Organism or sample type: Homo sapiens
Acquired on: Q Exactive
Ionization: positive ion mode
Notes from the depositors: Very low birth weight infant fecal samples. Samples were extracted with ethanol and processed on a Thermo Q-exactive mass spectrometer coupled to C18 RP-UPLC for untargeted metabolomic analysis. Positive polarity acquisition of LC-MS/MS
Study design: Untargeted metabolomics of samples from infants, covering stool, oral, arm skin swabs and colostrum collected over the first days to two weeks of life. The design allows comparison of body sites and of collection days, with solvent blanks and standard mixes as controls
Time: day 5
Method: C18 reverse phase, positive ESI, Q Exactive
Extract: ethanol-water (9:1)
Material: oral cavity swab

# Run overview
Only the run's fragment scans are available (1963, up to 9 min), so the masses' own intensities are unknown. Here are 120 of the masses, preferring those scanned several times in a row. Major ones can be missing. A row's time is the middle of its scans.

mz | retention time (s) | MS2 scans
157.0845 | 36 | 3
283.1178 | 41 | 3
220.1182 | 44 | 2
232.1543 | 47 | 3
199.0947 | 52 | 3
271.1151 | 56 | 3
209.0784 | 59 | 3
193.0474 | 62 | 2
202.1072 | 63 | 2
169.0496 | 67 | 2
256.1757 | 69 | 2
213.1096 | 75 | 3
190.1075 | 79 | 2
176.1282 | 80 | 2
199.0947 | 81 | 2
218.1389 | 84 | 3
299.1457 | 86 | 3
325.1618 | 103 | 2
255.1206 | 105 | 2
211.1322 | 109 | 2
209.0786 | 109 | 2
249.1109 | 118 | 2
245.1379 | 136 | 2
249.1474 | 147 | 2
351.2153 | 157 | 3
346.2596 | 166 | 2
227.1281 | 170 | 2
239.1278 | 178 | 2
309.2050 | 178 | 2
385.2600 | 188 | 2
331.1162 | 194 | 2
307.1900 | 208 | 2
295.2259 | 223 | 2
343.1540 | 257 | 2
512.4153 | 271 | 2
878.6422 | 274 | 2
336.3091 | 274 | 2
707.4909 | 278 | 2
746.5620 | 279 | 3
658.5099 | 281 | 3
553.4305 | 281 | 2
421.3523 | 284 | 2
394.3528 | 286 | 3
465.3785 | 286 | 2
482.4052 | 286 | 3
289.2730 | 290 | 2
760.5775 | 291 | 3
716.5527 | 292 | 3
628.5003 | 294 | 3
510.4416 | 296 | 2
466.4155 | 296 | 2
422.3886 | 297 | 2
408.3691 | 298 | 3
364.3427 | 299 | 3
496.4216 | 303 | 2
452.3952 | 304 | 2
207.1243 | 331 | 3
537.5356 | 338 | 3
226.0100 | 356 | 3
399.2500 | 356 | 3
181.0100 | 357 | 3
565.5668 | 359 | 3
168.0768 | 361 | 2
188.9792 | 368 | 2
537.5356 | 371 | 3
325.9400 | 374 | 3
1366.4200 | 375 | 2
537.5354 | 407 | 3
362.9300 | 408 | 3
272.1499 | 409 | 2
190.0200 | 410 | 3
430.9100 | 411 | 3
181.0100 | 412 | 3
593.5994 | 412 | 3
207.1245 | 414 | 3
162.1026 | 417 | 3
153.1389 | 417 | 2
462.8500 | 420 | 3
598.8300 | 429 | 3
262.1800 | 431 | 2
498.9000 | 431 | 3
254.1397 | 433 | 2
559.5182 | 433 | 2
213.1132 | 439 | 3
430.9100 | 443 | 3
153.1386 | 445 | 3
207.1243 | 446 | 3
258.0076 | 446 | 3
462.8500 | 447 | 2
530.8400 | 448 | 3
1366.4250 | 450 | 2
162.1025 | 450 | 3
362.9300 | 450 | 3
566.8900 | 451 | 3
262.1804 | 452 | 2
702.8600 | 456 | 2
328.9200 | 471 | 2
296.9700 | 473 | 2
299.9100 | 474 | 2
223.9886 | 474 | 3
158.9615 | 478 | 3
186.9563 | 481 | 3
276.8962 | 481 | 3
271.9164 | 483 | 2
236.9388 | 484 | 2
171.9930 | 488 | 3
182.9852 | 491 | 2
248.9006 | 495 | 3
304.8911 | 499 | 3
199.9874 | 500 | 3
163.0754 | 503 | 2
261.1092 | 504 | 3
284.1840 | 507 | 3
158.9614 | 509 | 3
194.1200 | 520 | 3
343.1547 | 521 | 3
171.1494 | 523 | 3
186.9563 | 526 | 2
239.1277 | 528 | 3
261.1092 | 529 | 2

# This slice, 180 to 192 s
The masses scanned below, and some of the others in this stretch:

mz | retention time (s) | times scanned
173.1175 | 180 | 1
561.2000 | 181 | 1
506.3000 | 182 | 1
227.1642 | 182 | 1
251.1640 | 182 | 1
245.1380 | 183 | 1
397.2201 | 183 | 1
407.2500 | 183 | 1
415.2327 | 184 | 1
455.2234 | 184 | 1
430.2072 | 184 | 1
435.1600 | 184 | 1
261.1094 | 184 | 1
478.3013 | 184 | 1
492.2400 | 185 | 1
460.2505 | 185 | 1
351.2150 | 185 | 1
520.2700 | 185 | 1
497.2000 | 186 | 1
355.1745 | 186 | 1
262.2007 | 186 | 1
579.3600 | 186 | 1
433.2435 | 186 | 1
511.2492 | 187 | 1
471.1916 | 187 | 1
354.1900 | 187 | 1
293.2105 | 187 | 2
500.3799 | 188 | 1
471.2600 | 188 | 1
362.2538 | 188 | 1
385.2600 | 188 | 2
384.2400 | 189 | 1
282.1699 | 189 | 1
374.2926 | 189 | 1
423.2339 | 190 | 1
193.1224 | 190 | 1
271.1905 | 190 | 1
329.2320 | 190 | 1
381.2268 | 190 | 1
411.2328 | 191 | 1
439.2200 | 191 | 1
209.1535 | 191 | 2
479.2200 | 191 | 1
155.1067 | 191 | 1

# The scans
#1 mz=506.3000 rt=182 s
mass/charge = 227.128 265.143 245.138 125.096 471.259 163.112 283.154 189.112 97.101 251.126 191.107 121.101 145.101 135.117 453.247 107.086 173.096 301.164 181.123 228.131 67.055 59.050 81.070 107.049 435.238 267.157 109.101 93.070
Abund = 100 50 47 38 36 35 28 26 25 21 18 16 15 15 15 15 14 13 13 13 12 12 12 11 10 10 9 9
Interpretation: Tentative composition C24H44NO10+.
Assigned peaks:
m/z 59.050 C3H7O+
m/z 67.055 C5H7+
m/z 81.070 C6H9+
m/z 93.070 C7H9+
m/z 97.101 C7H13+
m/z 107.049 C7H7O+
m/z 107.086 C8H11+
m/z 109.101 C8H13+
m/z 121.101 C9H13+
m/z 125.096 C8H13O+
m/z 135.117 C10H15+
m/z 145.101 C11H13+
m/z 163.112 C11H15O+
m/z 173.096 C12H13O+
m/z 181.123 C11H17O2+
m/z 189.112 C9H17O4+
m/z 191.107 C12H15O2+
m/z 227.128 C12H19O4+
m/z 245.138 C12H21O5+
m/z 265.143 C15H21O4+
m/z 283.154 C15H23O5+
m/z 301.164 C15H25O6+
m/z 435.238 C24H35O7+
m/z 453.247 C24H37O8+ (loss of 2 H2O + NH3)
m/z 471.259 C24H39O9+ (loss of H2O + NH3)

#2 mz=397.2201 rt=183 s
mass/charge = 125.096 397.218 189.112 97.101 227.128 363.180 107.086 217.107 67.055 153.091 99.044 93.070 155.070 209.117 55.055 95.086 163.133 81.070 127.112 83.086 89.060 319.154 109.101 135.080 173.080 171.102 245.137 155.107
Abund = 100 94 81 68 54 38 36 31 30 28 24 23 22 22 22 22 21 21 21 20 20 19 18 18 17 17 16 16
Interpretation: Fragments with one fitting formula: 163.133 C8H19O3+, 109.101 C8H13+, 107.086 C8H11+, 97.101 C7H13+, 95.086 C7H11+, 93.070 C7H9+, 89.060 C4H9O2+, 83.086 C6H11+, 81.070 C6H9+, 67.055 C5H7+, 55.055 C4H7+. Tentative formulas, best first: C21H33O7+, score 0.33.

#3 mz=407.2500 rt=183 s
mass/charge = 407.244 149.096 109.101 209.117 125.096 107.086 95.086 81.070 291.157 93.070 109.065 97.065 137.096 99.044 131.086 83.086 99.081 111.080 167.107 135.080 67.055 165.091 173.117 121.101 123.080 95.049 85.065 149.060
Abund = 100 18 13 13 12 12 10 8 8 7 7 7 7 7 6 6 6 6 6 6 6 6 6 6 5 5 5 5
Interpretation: Fragments with one fitting formula: 131.086 C10H11+, 121.101 C9H13+, 109.101 C8H13+, 107.086 C8H11+, 95.086 C7H11+, 93.070 C7H9+, 83.086 C6H11+, 81.070 C6H9+, 67.055 C5H7+. Tentative formulas, best first: C17H35N4O7+, score 0.11.

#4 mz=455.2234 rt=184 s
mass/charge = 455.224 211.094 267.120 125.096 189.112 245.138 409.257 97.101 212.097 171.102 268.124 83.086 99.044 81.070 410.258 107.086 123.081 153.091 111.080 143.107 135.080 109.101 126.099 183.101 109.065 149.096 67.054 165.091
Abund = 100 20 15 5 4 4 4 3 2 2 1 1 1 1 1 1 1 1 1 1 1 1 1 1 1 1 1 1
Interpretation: Tentative composition C21H36NaO9+.
Assigned peaks:
m/z 81.070 C6H9+
m/z 83.086 C6H11+
m/z 97.101 C7H13+
m/z 99.044 C5H7O2+
m/z 107.086 C8H11+
m/z 109.101 C8H13+
m/z 111.080 C7H11O+
m/z 123.081 C8H11O+
m/z 125.096 C8H13O+
m/z 135.080 C9H11O+
m/z 143.107 C8H15O2+
m/z 153.091 C9H13O2+
m/z 171.102 C9H15O3+
m/z 189.112 C9H17O4+
m/z 211.094 C9H16NaO4+
m/z 245.138 C12H21O5+
m/z 267.120 C12H20NaO5+
m/z 455.224 C21H36NaO9+ precursor

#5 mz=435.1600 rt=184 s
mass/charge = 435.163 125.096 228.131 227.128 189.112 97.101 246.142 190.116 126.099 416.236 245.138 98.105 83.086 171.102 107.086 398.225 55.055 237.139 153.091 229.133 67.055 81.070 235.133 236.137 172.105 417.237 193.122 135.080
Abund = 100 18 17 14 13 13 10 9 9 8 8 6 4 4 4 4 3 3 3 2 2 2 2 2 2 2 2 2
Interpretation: Fragments with one fitting formula: 107.086 C8H11+, 97.101 C7H13+, 83.086 C6H11+, 81.070 C6H9+, 67.055 C5H7+, 55.055 C4H7+.

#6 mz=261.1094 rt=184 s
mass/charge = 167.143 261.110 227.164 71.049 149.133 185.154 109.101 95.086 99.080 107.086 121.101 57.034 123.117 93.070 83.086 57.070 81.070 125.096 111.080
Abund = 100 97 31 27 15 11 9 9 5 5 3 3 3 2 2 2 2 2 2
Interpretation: Ion formula C13H18NaO4+; adduct and structure open. This ion alone may not settle the call.

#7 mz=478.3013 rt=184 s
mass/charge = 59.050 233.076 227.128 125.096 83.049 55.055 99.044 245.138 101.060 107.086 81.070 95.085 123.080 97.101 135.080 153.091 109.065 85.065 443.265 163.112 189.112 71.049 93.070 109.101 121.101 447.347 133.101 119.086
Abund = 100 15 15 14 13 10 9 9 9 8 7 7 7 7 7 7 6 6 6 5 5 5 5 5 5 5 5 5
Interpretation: C23H44NO9+; most likely C23H40O9 as [M+NH4]+. No structure assigned. Estimated probability 0.87.
Assigned peaks:
m/z 55.055 C4H7+
m/z 59.050 C3H7O+
m/z 71.049 C4H7O+
m/z 81.070 C6H9+
m/z 83.049 C5H7O+
m/z 85.065 C5H9O+
m/z 93.070 C7H9+
m/z 95.085 C7H11+
m/z 97.101 C7H13+
m/z 99.044 C5H7O2+
m/z 101.060 C5H9O2+
m/z 107.086 C8H11+
m/z 109.065 C7H9O+
m/z 109.101 C8H13+
m/z 119.086 C9H11+
m/z 121.101 C9H13+
m/z 123.080 C8H11O+
m/z 125.096 C8H13O+
m/z 133.101 C10H13+
m/z 135.080 C9H11O+
m/z 153.091 C9H13O2+
m/z 163.112 C11H15O+
m/z 189.112 C9H17O4+
m/z 227.128 C12H19O4+
m/z 245.138 C12H21O5+
m/z 443.265 C23H39O8+ (loss of H2O + NH3)

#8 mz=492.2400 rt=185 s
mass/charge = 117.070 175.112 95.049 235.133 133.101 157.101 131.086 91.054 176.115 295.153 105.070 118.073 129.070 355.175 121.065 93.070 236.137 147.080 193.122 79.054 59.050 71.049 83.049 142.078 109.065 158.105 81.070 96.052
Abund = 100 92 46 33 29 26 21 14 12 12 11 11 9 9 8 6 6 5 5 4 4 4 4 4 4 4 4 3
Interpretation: C22H38NO11+; most likely C22H34O11 as [M+NH4]+. No structure assigned. Estimated probability 0.88.
Assigned peaks:
m/z 59.050 C3H7O+
m/z 71.049 C4H7O+
m/z 79.054 C6H7+
m/z 91.054 C7H7+
m/z 93.070 C7H9+
m/z 95.049 C6H7O+
m/z 105.070 C8H9+
m/z 117.070 C9H9+
m/z 121.065 C8H9O+
m/z 129.070 C10H9+
m/z 131.086 C10H11+
m/z 133.101 C10H13+
m/z 147.080 C10H11O+
m/z 157.101 C12H13+
m/z 175.112 C12H15O+
m/z 193.122 C12H17O2+
m/z 235.133 C14H19O3+
m/z 295.153 C16H23O5+
m/z 355.175 C18H27O7+

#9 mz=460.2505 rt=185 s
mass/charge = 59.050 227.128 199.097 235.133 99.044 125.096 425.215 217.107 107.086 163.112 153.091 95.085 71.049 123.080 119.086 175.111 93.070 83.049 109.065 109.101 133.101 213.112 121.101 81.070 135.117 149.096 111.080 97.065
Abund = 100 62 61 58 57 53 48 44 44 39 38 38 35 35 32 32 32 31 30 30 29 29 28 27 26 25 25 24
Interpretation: Tentative composition C22H38NO9+. Estimated probability 0.78.
Assigned peaks:
m/z 59.050 C3H7O+
m/z 71.049 C4H7O+
m/z 81.070 C6H9+
m/z 83.049 C5H7O+
m/z 93.070 C7H9+
m/z 95.085 C7H11+
m/z 97.065 C6H9O+
m/z 99.044 C5H7O2+
m/z 107.086 C8H11+
m/z 109.065 C7H9O+
m/z 109.101 C8H13+
m/z 111.080 C7H11O+
m/z 119.086 C9H11+
m/z 121.101 C9H13+
m/z 123.080 C8H11O+
m/z 125.096 C8H13O+
m/z 133.101 C10H13+
m/z 135.117 C10H15+
m/z 149.096 C10H13O+
m/z 153.091 C9H13O2+
m/z 163.112 C11H15O+
m/z 175.111 C12H15O+
m/z 199.097 C10H15O4+
m/z 213.112 C11H17O4+
m/z 217.107 C10H17O5+
m/z 227.128 C12H19O4+
m/z 235.133 C14H19O3+
m/z 425.215 C22H33O8+ (loss of H2O + NH3)

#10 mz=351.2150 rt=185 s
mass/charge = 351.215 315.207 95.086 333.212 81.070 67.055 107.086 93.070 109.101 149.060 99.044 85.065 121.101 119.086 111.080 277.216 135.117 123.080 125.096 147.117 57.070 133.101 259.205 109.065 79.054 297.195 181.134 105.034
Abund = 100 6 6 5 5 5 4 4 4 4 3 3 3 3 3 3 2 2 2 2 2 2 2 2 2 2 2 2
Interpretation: C18H32NaO5+; most likely C18H32O5 as [M+Na]+. No structure assigned. This ion alone may not settle the call. Estimated probability 0.89.
Assigned peaks:
m/z 57.070 C4H9+
m/z 67.055 C5H7+
m/z 79.054 C6H7+
m/z 81.070 C6H9+
m/z 85.065 C5H9O+
m/z 93.070 C7H9+
m/z 95.086 C7H11+
m/z 99.044 C5H7O2+
m/z 105.034 C7H5O+
m/z 107.086 C8H11+
m/z 109.065 C7H9O+
m/z 109.101 C8H13+
m/z 111.080 C7H11O+
m/z 119.086 C9H11+
m/z 121.101 C9H13+
m/z 123.080 C8H11O+
m/z 125.096 C8H13O+
m/z 133.101 C10H13+
m/z 135.117 C10H15+
m/z 147.117 C11H15+
m/z 149.060 C9H9O2+
m/z 259.205 C18H27O+
m/z 351.215 C18H32NaO5+ precursor

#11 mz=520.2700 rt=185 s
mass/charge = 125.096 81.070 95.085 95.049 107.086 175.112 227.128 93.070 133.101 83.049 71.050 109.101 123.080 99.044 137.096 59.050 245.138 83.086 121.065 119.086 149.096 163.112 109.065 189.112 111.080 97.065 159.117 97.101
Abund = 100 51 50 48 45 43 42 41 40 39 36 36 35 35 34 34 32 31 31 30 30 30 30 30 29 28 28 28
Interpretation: Fragments with one fitting formula: 159.117 C12H15+, 133.101 C10H13+, 119.086 C9H11+, 109.101 C8H13+, 107.086 C8H11+, 97.101 C7H13+, 95.085 C7H11+, 93.070 C7H9+, 83.086 C6H11+, 81.070 C6H9+, 59.050 C3H7O+. Tentative formulas, best first: C31H38NO6+, score 0.22.

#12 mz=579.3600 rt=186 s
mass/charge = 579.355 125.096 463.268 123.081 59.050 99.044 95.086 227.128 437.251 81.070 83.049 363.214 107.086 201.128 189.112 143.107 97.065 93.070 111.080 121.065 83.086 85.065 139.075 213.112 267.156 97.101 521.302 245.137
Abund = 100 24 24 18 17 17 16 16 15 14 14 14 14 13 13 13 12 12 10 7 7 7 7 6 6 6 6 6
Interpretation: Fragments with one fitting formula: 107.086 C8H11+, 97.101 C7H13+, 95.086 C7H11+, 93.070 C7H9+, 83.086 C6H11+, 81.070 C6H9+, 59.050 C3H7O+.

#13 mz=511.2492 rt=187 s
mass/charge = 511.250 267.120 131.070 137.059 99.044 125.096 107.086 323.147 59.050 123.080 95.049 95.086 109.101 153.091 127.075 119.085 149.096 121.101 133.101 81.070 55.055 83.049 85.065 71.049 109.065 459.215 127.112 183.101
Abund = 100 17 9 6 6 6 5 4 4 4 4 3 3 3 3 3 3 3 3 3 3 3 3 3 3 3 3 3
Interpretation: Tentative composition C24H40NaO10+. Estimated probability 0.78.
Assigned peaks:
m/z 55.055 C4H7+
m/z 59.050 C3H7O+
m/z 71.049 C4H7O+
m/z 81.070 C6H9+
m/z 83.049 C5H7O+
m/z 85.065 C5H9O+
m/z 95.049 C6H7O+
m/z 95.086 C7H11+
m/z 99.044 C5H7O2+
m/z 107.086 C8H11+
m/z 109.065 C7H9O+
m/z 109.101 C8H13+
m/z 119.085 C9H11+
m/z 121.101 C9H13+
m/z 123.080 C8H11O+
m/z 125.096 C8H13O+
m/z 127.075 C7H11O2+
m/z 127.112 C8H15O+
m/z 131.070 C6H11O3+
m/z 133.101 C10H13+
m/z 137.059 C8H9O2+
m/z 149.096 C10H13O+
m/z 153.091 C9H13O2+
m/z 183.101 C10H15O3+
m/z 267.120 C12H20NaO5+
m/z 511.250 C24H40NaO10+ precursor

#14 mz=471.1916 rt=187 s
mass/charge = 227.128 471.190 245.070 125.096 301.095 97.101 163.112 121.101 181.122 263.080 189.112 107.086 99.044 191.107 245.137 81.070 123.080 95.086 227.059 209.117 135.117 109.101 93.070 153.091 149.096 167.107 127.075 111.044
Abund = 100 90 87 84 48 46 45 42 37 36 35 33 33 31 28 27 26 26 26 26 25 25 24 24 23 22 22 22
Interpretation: Fragments with one fitting formula: 135.117 C10H15+, 121.101 C9H13+, 109.101 C8H13+, 107.086 C8H11+, 97.101 C7H13+, 95.086 C7H11+, 93.070 C7H9+, 81.070 C6H9+.

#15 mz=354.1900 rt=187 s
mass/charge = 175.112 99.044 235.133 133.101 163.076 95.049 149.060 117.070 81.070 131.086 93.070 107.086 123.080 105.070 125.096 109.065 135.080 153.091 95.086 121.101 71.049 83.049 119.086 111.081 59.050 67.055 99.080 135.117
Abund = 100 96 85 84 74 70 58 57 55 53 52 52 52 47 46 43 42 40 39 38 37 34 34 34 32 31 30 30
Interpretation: Tentative formulas, best first: C18H28NO6+, score 0.62. Under C18H28NO6+: peaks explained: 235.133 C14H19O3+, 175.112 C12H15O+, 163.076 C10H11O2+, 153.091 C9H13O2+, 149.060 C9H9O2+, 135.117 C10H15+, 135.080 C9H11O+, 133.101 C10H13+, 131.086 C10H11+, 125.096 C8H13O+, 123.080 C8H11O+, 121.101 C9H13+, 119.086 C9H11+, 117.070 C9H9+, 111.081 C7H11O+, 109.065 C7H9O+, 107.086 C8H11+, 105.070 C8H9+, 99.080 C6H11O+, 99.044 C5H7O2+, 95.086 C7H11+, 95.049 C6H7O+, 93.070 C7H9+, 83.049 C5H7O+, 81.070 C6H9+, 71.049 C4H7O+, 67.055 C5H7+, 59.050 C3H7O+. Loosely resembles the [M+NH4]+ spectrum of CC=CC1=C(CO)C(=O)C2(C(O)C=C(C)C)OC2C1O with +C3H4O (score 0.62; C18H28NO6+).

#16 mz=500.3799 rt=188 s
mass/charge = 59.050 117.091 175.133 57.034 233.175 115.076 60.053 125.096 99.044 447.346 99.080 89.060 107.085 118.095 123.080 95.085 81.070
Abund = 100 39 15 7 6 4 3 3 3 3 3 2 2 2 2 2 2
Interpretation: [M+NH4]+ of C24H50O9, probably PPG (8), CC(O)COC(C)COC(C)COC(C)COC(C)COC(C)COC(C)COC(C)CO. Estimated probability 0.70. Likely class: Organooxygen compounds.
Assigned peaks:
m/z 57.034 C3H5O+
m/z 59.050 C3H7O+
m/z 115.076 C6H11O2+
m/z 117.091 C6H13O2+
m/z 175.133 C9H19O3+
m/z 233.175 C12H25O4+
Structure candidates for C24H50O9 [M+NH4]+, most likely first:
PPG (8), CC(O)COC(C)COC(C)COC(C)COC(C)COC(C)COC(C)COC(C)CO: 70%
CC(O)COC(C)COC(C)COC(C)COCC(C)OCC(C)OCC(C)OCC(C)O: 6%
something else: 24%

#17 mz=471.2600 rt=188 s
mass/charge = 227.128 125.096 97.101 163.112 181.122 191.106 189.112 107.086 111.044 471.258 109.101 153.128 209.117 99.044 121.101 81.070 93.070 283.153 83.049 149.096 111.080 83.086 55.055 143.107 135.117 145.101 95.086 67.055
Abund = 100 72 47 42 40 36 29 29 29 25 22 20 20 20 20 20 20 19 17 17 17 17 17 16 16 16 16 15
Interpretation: Tentative composition C24H39O9+. Estimated probability 0.88.
Assigned peaks:
m/z 55.055 C4H7+
m/z 67.055 C5H7+
m/z 81.070 C6H9+
m/z 83.049 C5H7O+
m/z 83.086 C6H11+
m/z 93.070 C7H9+
m/z 95.086 C7H11+
m/z 97.101 C7H13+
m/z 99.044 C5H7O2+
m/z 107.086 C8H11+
m/z 109.101 C8H13+
m/z 111.044 C6H7O2+
m/z 111.080 C7H11O+
m/z 121.101 C9H13+
m/z 125.096 C8H13O+
m/z 135.117 C10H15+
m/z 143.107 C8H15O2+
m/z 145.101 C11H13+
m/z 149.096 C10H13O+
m/z 153.128 C10H17O+
m/z 163.112 C11H15O+
m/z 181.122 C11H17O2+
m/z 189.112 C9H17O4+
m/z 191.106 C12H15O2+
m/z 209.117 C12H17O3+
m/z 227.128 C12H19O4+
m/z 283.153 C15H23O5+
m/z 471.258 C24H39O9+ precursor

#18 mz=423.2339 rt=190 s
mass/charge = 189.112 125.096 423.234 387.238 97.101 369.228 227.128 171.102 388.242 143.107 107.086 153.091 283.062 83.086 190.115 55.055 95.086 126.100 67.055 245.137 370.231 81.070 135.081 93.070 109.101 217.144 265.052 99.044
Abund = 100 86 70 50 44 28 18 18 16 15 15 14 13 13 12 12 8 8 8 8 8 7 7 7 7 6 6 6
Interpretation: C21H36NaO7+; most likely C21H36O7 as [M+Na]+. No structure assigned. A better scan would help confirm this. Estimated probability 0.70.
Assigned peaks:
m/z 55.055 C4H7+
m/z 67.055 C5H7+
m/z 81.070 C6H9+
m/z 83.086 C6H11+
m/z 93.070 C7H9+
m/z 95.086 C7H11+
m/z 97.101 C7H13+
m/z 99.044 C5H7O2+
m/z 107.086 C8H11+
m/z 109.101 C8H13+
m/z 125.096 C8H13O+
m/z 135.081 C9H11O+
m/z 143.107 C8H15O2+
m/z 153.091 C9H13O2+
m/z 171.102 C9H15O3+
m/z 189.112 C9H17O4+
m/z 217.144 C11H21O4+
m/z 227.128 C12H19O4+
m/z 369.228 C20H33O6+ (loss of CH3NaO)
m/z 423.234 C21H36NaO7+ precursor

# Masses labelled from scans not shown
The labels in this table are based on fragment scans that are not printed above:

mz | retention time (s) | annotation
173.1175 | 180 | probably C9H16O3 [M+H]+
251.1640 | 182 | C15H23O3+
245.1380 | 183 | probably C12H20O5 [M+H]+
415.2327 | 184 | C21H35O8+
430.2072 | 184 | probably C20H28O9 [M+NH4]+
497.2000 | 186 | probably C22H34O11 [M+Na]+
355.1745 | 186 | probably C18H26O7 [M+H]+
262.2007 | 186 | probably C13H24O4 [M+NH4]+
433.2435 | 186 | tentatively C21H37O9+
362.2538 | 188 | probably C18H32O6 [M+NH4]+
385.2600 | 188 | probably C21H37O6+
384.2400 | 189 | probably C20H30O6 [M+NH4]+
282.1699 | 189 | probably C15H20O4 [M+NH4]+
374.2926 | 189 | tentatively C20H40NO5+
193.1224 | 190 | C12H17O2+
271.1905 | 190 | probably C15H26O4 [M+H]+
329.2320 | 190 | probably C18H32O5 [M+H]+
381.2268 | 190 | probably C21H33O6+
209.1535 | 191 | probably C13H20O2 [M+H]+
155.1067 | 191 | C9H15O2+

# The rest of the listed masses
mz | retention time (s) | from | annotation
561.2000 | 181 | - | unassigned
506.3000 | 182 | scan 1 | tentatively C24H44NO10+
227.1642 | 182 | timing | probably [M+H-H2O]+ of the molecule that gives 262.2007 (C13H24O4)
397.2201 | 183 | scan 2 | unassigned
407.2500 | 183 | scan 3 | unassigned
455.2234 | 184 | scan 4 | tentatively C21H36NaO9+
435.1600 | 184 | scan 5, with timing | probably [M+Na]+ of the molecule that gives 430.2072 (C20H28O9)
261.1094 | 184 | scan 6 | probably C13H18NaO4+
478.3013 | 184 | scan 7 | probably C23H40O9 [M+NH4]+
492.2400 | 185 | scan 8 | probably C22H34O11 [M+NH4]+
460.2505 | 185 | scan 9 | tentatively C22H38NO9+
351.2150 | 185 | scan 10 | probably C18H32O5 [M+Na]+
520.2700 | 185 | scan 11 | unassigned
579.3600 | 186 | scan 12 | unassigned
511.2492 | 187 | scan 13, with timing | probably [2M+Na]+ of the molecule that gives 245.1380 (C12H20O5)
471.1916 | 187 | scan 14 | unassigned
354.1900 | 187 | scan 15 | unassigned
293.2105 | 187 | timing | probably [M+H-2H2O]+ of the molecule that gives 329.2320 (C18H32O5)
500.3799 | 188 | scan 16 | likely PPG (8), C24H50O9 [M+NH4]+, usually a lab contaminant
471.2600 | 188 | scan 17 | tentatively C24H39O9+
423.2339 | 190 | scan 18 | probably C21H36O7 [M+Na]+
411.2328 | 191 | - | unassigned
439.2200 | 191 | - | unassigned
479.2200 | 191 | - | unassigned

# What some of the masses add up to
- At 183 s, 2 masses probably come from one molecule, C12H20O5: 245.1380 [M+H]+ and 511.2492 [2M+Na]+.
- At 184 s, 2 masses probably come from one molecule, C20H28O9: 430.2072 [M+NH4]+ and 435.1600 [M+Na]+.
- At 186 s, 2 masses probably come from one molecule, C13H24O4: 262.2007 [M+NH4]+ and 227.1642 [M+H-H2O]+.
- At 190 s, 2 masses probably come from one molecule, C18H32O5: 329.2320 [M+H]+ and 293.2105 [M+H-2H2O]+.